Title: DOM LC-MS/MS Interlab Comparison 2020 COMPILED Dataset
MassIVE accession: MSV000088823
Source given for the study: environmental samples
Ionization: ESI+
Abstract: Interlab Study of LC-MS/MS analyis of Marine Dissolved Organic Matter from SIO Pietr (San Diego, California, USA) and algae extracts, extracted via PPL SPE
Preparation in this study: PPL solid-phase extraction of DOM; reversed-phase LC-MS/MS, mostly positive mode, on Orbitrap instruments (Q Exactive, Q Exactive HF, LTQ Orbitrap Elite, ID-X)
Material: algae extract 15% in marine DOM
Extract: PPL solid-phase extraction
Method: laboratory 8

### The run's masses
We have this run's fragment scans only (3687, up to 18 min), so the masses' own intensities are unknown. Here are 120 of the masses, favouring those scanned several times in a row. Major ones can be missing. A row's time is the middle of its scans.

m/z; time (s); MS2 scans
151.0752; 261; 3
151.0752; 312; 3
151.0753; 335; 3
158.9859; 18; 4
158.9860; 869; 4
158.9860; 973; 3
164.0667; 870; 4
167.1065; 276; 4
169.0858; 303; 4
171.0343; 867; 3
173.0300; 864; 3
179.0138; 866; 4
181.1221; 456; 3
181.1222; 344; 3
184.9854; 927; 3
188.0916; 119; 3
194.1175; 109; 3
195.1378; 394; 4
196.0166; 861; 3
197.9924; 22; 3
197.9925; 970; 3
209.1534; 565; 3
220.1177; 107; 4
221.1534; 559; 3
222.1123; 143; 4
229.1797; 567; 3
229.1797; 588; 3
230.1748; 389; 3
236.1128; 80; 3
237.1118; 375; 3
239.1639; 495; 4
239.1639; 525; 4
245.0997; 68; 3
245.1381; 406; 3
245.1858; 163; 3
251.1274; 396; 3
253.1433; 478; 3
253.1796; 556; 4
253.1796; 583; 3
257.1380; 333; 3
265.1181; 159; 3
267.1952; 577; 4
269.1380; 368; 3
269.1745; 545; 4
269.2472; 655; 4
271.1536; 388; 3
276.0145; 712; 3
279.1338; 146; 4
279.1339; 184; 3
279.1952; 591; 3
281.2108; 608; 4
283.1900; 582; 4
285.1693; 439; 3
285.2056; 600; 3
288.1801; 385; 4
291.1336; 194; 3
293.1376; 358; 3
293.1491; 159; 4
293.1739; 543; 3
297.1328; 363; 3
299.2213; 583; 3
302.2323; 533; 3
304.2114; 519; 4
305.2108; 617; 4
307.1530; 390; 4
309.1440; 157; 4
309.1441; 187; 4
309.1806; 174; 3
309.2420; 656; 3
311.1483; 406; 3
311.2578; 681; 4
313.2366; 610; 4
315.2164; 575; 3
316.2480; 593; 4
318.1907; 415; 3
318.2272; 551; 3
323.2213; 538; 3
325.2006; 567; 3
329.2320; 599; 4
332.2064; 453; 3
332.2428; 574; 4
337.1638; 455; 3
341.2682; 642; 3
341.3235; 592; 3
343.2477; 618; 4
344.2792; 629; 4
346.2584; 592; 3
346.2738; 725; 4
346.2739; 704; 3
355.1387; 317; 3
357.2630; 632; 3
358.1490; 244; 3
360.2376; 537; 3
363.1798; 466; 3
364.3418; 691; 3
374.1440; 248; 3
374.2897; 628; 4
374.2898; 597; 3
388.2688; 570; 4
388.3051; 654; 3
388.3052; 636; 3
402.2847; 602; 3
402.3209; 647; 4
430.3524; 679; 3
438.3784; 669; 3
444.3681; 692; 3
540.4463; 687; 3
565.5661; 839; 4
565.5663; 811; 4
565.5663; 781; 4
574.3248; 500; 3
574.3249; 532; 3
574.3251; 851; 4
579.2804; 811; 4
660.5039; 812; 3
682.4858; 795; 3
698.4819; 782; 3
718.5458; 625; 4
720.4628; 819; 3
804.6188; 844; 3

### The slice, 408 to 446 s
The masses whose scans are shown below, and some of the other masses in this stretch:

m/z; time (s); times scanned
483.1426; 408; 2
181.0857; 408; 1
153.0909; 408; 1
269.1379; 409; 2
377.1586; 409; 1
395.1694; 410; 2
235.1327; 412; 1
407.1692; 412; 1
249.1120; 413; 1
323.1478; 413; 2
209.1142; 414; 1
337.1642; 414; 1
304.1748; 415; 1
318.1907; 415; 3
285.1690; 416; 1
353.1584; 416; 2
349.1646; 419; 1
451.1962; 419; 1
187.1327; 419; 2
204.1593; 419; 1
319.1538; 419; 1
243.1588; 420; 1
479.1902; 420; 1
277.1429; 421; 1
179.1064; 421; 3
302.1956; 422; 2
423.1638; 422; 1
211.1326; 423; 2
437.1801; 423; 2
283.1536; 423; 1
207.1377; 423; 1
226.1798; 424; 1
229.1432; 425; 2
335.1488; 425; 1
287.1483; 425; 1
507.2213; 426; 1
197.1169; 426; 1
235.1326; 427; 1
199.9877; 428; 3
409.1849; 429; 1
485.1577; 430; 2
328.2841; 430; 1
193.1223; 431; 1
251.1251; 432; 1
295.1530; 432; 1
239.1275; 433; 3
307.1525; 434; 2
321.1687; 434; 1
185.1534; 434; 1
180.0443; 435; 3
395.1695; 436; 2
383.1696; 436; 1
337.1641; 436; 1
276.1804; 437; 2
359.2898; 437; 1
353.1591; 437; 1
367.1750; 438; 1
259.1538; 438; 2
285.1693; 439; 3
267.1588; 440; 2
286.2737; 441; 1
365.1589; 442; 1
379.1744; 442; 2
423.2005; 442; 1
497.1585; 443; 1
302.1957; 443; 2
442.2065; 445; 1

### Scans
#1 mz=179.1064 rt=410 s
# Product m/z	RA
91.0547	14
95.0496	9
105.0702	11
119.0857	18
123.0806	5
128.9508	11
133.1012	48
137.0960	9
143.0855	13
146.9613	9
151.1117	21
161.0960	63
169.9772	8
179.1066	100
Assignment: Ion formula C11H15O2+; adduct and structure open.
Peaks:
91.0547 C7H7+
95.0496 C6H7O+
105.0702 C8H9+
119.0857 C9H11+
123.0806 C8H11O+
133.1012 C10H13+
137.0960 C9H13O+
143.0855 C11H11+
151.1117 C10H15O+
161.0960 C11H13O+
179.1066 C11H15O2+ precursor

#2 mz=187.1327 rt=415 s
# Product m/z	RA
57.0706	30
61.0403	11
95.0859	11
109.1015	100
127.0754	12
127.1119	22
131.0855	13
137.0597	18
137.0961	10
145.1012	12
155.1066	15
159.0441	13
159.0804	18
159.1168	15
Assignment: C10H19O3+; most likely C10H18O3 as [M+H]+. No structure assigned.
Peaks:
57.0706 C4H9+
95.0859 C7H11+
109.1015 C8H13+
127.0754 C7H11O2+
127.1119 C8H15O+
137.0961 C9H13O+
155.1066 C9H15O2+

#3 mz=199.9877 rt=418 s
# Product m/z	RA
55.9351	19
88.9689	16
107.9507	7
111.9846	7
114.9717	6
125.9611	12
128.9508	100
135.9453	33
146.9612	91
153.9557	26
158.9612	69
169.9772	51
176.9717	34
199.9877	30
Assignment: Reads as inorganic or metal-containing ion.

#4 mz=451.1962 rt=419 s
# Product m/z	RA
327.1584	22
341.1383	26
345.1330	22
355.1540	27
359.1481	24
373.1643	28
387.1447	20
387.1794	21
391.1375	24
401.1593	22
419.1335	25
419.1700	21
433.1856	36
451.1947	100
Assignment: Tentative composition C23H31O9+.
Peaks:
341.1383 C20H21O5+
345.1330 C19H21O6+
355.1540 C21H23O5+
373.1643 C21H25O6+
387.1447 C21H23O7+
401.1593 C22H25O7+
419.1700 C22H27O8+
433.1856 C23H29O8+
451.1947 C23H31O9+ precursor

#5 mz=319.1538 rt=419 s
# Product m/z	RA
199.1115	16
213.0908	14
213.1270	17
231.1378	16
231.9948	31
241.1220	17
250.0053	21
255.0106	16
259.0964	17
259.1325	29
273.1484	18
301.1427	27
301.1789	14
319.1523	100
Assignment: Precursor loses CH2O2 to 273.1484, C2H4O2 to 259.1325.

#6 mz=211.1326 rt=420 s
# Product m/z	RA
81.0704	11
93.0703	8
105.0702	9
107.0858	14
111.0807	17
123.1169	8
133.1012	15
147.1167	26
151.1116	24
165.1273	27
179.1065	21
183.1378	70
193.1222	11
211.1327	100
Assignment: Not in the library, but it fragments like Methyl jasmonate (CCC=CCC1C(=O)CCC1CC(=O)OC) offset by -14.0157 = -CH2. Likely C12H18O3, observed as [M+H]+. The scaffold is a hypothesis.
Peaks:
81.0704 C6H9+
93.0703 C7H9+
105.0702 C8H9+
107.0858 C8H11+
111.0807 C7H11O+
123.1169 C9H15+
133.1012 C10H13+
147.1167 C11H15+
151.1116 C10H15O+
165.1273 C11H17O+
179.1065 C11H15O2+
193.1222 C12H17O2+
211.1327 C12H19O3+ precursor

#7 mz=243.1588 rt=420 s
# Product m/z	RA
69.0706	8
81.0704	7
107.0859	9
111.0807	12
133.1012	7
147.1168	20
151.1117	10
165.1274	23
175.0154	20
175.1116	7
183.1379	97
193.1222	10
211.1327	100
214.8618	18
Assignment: Ion formula C13H23O4+; adduct and structure open.
Peaks:
69.0706 C5H9+
81.0704 C6H9+
107.0859 C8H11+
111.0807 C7H11O+
133.1012 C10H13+
147.1168 C11H15+
151.1117 C10H15O+
165.1274 C11H17O+
175.1116 C12H15O+
183.1379 C11H19O2+
193.1222 C12H17O2+
211.1327 C12H19O3+

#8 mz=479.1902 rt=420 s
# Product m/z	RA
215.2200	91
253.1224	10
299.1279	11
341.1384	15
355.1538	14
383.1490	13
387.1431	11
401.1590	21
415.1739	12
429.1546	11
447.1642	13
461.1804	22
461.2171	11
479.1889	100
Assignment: Precursor loses H2O to 461.1804, CH4O to 447.1642, C6H12O6 to 299.1279.

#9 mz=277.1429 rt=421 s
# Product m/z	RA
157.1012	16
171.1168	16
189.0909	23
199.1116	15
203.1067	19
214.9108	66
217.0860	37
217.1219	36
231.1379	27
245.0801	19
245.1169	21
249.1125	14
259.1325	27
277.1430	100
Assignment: Ion formula C16H21O4+; adduct and structure open.
Peaks:
157.1012 C12H13+
171.1168 C13H15+
189.0909 C12H13O2+
199.1116 C14H15O+
203.1067 C13H15O2+
217.0860 C13H13O3+
217.1219 C14H17O2+
231.1379 C15H19O2+
245.1169 C15H17O3+
249.1125 C14H17O4+
259.1325 C16H19O3+
277.1430 C16H21O4+ precursor

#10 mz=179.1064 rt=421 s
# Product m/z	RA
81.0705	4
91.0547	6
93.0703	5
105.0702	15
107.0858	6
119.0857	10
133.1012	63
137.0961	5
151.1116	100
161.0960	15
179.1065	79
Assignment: Ion formula C11H15O2+; adduct and structure open.
Peaks:
81.0705 C6H9+
91.0547 C7H7+
93.0703 C7H9+
105.0702 C8H9+
107.0858 C8H11+
119.0857 C9H11+
133.1012 C10H13+
137.0961 C9H13O+
151.1116 C10H15O+
161.0960 C11H13O+
179.1065 C11H15O2+ precursor

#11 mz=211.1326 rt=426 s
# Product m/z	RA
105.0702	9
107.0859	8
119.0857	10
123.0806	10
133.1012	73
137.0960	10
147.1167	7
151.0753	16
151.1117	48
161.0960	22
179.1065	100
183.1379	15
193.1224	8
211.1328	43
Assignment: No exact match. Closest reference: Methyl jasmonate, CCC=CCC1C(=O)CCC1CC(=O)OC ([M+H]+ 225.1485), shifted by -14.0157 (-CH2). So [M+H]+ of C12H18O3. Reads as one CH2 fewer (demethylated form or lower homolog). The link is tentative.
Peaks:
105.0702 C8H9+
107.0859 C8H11+
119.0857 C9H11+
123.0806 C8H11O+
133.1012 C10H13+
137.0960 C9H13O+
147.1167 C11H15+
151.0753 C9H11O2+
151.1117 C10H15O+
161.0960 C11H13O+
179.1065 C11H15O2+
193.1224 C12H17O2+
211.1328 C12H19O3+ precursor

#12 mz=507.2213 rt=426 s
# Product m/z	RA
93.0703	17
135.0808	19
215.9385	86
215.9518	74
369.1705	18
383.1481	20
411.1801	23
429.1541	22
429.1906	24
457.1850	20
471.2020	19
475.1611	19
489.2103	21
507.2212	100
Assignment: Precursor loses 2 H2O to 471.2020. Small ions: 135.0808 C9H11O+, 93.0703 C7H9+.

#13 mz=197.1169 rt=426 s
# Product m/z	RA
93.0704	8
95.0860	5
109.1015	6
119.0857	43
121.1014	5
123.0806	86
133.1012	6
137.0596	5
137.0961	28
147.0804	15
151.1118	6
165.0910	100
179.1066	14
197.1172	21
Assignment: Ion formula C11H17O3+; adduct and structure open.
Peaks:
93.0704 C7H9+
95.0860 C7H11+
109.1015 C8H13+
119.0857 C9H11+
121.1014 C9H13+
123.0806 C8H11O+
133.1012 C10H13+
137.0596 C8H9O2+
137.0961 C9H13O+
147.0804 C10H11O+
151.1118 C10H15O+
165.0910 C10H13O2+
179.1066 C11H15O2+
197.1172 C11H17O3+ precursor

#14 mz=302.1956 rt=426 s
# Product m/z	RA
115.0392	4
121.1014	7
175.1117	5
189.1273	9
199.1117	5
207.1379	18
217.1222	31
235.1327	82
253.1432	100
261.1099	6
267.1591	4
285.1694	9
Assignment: Ion formula C15H28NO5+; adduct and structure open.
Peaks:
115.0392 C5H7O3+
121.1014 C9H13+
175.1117 C12H15O+
189.1273 C13H17O+
199.1117 C14H15O+
207.1379 C13H19O2+
217.1222 C14H17O2+
235.1327 C14H19O3+
253.1432 C14H21O4+
267.1591 C15H23O4+
285.1694 C15H25O5+

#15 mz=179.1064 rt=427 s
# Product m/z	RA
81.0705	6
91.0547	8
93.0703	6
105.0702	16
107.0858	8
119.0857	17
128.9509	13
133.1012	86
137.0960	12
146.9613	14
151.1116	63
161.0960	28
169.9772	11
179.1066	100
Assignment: Ion formula C11H15O2+; adduct and structure open.
Peaks:
81.0705 C6H9+
91.0547 C7H7+
93.0703 C7H9+
105.0702 C8H9+
107.0858 C8H11+
119.0857 C9H11+
133.1012 C10H13+
137.0960 C9H13O+
151.1116 C10H15O+
161.0960 C11H13O+
179.1066 C11H15O2+ precursor

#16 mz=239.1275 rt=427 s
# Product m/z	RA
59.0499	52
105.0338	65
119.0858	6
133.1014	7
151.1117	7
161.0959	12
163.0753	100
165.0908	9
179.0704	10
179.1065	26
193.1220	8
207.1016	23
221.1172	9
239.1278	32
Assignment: C13H19O4+; most likely C13H18O4 as [M+H]+. No structure assigned.
Peaks:
59.0499 C3H7O+
105.0338 C7H5O+
119.0858 C9H11+
133.1014 C10H13+
151.1117 C10H15O+
161.0959 C11H13O+
163.0753 C10H11O2+
165.0908 C10H13O2+
179.0704 C10H11O3+
179.1065 C11H15O2+
193.1220 C12H17O2+
207.1016 C12H15O3+
221.1172 C13H17O3+
239.1278 C13H19O4+ precursor

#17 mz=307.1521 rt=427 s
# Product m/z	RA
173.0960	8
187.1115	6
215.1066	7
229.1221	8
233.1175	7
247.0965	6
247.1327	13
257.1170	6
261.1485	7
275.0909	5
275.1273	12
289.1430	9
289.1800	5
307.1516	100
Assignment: Precursor loses H2O to 289.1430, CH4O to 275.1273, CH2O2 to 261.1485, C2H4O2 to 247.1327. Small ions: 173.0960 C12H13O+.

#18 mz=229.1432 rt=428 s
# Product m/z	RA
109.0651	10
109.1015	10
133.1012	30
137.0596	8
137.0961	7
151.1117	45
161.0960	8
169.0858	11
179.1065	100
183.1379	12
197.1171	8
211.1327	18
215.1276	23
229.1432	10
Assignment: Ion formula C12H21O4+; adduct and structure open.
Peaks:
109.0651 C7H9O+
109.1015 C8H13+
133.1012 C10H13+
137.0961 C9H13O+
151.1117 C10H15O+
161.0960 C11H13O+
169.0858 C9H13O3+
179.1065 C11H15O2+
183.1379 C11H19O2+
197.1171 C11H17O3+
211.1327 C12H19O3+
215.1276 C11H19O4+
229.1432 C12H21O4+ precursor

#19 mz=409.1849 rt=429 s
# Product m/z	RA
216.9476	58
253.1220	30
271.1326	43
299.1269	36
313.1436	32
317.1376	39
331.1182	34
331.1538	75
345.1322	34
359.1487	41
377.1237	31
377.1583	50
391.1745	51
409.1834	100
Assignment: Precursor loses H2O to 391.1745.

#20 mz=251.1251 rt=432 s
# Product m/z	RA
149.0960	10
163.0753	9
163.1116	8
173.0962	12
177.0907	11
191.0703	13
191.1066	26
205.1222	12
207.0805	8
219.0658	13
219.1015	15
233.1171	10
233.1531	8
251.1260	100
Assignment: C12H20NaO4+; most likely C12H20O4 as [M+Na]+. No structure assigned.
Peaks:
149.0960 C10H13O+
163.0753 C10H11O2+
163.1116 C11H15O+
173.0962 C12H13O+
177.0907 C11H13O2+
191.1066 C12H15O2+
251.1260 C12H20NaO4+ precursor

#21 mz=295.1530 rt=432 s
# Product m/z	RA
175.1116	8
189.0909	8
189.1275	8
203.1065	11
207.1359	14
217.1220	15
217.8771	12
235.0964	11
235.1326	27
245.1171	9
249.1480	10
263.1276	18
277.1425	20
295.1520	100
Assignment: Precursor loses H2O to 277.1425, CH4O to 263.1276, CH2O2 to 249.1480, C2H4O2 to 235.1326.

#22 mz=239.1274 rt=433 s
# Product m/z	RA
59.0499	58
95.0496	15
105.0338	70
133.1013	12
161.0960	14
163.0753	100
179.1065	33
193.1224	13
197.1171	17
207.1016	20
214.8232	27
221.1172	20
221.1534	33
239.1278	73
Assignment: C13H19O4+; most likely C13H18O4 as [M+H]+. No structure assigned.
Peaks:
59.0499 C3H7O+
95.0496 C6H7O+
105.0338 C7H5O+
133.1013 C10H13+
161.0960 C11H13O+
163.0753 C10H11O2+
179.1065 C11H15O2+
193.1224 C12H17O2+
197.1171 C11H17O3+
207.1016 C12H15O3+
221.1172 C13H17O3+
239.1278 C13H19O4+ precursor

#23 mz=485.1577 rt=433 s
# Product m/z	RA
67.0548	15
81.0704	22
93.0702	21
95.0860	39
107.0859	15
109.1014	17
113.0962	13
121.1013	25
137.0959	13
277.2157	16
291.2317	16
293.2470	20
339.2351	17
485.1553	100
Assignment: Small ions: 137.0959 C9H13O+, 121.1013 C9H13+, 113.0962 C7H13O+, 109.1014 C8H13+, 107.0859 C8H11+, 95.0860 C7H11+, 93.0702 C7H9+, 81.0704 C6H9+.

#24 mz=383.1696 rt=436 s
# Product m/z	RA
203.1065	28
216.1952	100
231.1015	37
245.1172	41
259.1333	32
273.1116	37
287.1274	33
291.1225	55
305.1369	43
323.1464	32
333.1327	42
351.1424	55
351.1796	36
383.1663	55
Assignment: Precursor loses C6H12O6 to 203.1065.

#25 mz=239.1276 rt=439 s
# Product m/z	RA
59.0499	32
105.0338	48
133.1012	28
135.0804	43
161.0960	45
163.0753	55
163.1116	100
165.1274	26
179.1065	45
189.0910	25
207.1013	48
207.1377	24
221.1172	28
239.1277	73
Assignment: C13H19O4+; most likely C13H18O4 as [M+H]+. No structure assigned.
Peaks:
59.0499 C3H7O+
105.0338 C7H5O+
133.1012 C10H13+
135.0804 C9H11O+
161.0960 C11H13O+
163.0753 C10H11O2+
163.1116 C11H15O+
165.1274 C11H17O+
179.1065 C11H15O2+
189.0910 C12H13O2+
207.1013 C12H15O3+
221.1172 C13H17O3+
239.1277 C13H19O4+ precursor

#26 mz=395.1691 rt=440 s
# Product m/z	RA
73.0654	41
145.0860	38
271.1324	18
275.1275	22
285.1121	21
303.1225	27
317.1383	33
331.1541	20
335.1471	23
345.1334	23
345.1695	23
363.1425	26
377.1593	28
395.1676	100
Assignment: Precursor loses H2O to 377.1593, CH2O2 + H2O to 331.1541. Small ions: 145.0860 C7H13O3+.

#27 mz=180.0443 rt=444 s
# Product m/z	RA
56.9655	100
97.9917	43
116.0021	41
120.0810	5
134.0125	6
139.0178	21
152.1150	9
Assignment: Reads as calcium adduct ion (CaC6H10N3O+).

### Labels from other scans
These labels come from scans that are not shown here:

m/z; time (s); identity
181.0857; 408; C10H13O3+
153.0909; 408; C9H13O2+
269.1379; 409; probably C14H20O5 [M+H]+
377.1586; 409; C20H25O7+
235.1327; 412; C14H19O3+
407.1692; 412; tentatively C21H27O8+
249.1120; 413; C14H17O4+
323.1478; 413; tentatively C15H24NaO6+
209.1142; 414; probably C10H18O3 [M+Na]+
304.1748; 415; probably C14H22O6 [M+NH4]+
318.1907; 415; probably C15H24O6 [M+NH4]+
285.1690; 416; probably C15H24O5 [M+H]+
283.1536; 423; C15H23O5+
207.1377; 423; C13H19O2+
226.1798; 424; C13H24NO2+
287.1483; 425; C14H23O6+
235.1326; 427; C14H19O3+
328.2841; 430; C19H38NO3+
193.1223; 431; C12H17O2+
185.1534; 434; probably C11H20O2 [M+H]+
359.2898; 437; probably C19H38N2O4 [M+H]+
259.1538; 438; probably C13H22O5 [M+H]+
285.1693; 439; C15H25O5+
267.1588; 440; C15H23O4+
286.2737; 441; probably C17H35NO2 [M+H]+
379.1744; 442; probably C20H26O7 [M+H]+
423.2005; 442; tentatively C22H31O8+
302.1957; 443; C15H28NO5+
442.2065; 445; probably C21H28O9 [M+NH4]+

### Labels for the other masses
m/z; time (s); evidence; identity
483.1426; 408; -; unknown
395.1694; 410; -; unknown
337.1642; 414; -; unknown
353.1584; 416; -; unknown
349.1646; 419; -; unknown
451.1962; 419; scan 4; tentatively C23H31O9+
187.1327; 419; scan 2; probably C10H18O3 [M+H]+
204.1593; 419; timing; probably [M+NH4]+ of the molecule that gives 187.1327 (C10H18O3)
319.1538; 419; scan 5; unknown
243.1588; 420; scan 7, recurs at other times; C13H23O4+ (perhaps background, or a peak's tail)
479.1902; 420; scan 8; unknown
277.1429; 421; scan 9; C16H21O4+
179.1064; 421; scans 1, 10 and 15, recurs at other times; C11H15O2+ (perhaps background, or a peak's tail)
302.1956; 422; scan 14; C15H28NO5+
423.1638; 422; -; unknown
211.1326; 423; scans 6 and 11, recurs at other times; probably C12H18O3 [M+H]+ (perhaps background, or a peak's tail)
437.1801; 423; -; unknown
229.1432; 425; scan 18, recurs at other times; C12H21O4+ (perhaps background, or a peak's tail)
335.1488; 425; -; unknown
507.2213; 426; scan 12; unknown
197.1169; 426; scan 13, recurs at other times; C11H17O3+ (perhaps background, or a peak's tail)
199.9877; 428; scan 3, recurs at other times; probably an inorganic or metal-containing ion (perhaps background, or a peak's tail)
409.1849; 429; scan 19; unknown
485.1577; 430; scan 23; unknown
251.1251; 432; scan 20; probably C12H20O4 [M+Na]+
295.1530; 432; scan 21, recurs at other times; unknown (perhaps background, or a peak's tail)
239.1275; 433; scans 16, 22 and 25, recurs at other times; probably C13H18O4 [M+H]+ (perhaps background, or a peak's tail)
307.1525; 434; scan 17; unknown
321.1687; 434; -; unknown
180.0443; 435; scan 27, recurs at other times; probably a calcium adduct ion (perhaps background, or a peak's tail)
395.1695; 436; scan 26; unknown
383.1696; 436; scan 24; unknown
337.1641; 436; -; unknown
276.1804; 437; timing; probably [M+NH4]+ of the molecule that gives 259.1538 (C13H22O5)
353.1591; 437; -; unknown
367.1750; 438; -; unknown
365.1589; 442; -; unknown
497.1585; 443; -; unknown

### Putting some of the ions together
- At 419 s, 2 masses probably come from one molecule, C10H18O3: 187.1327 [M+H]+ and 204.1593 [M+NH4]+.
- At 438 s, 2 masses probably come from one molecule, C13H22O5: 259.1538 [M+H]+ and 276.1804 [M+NH4]+.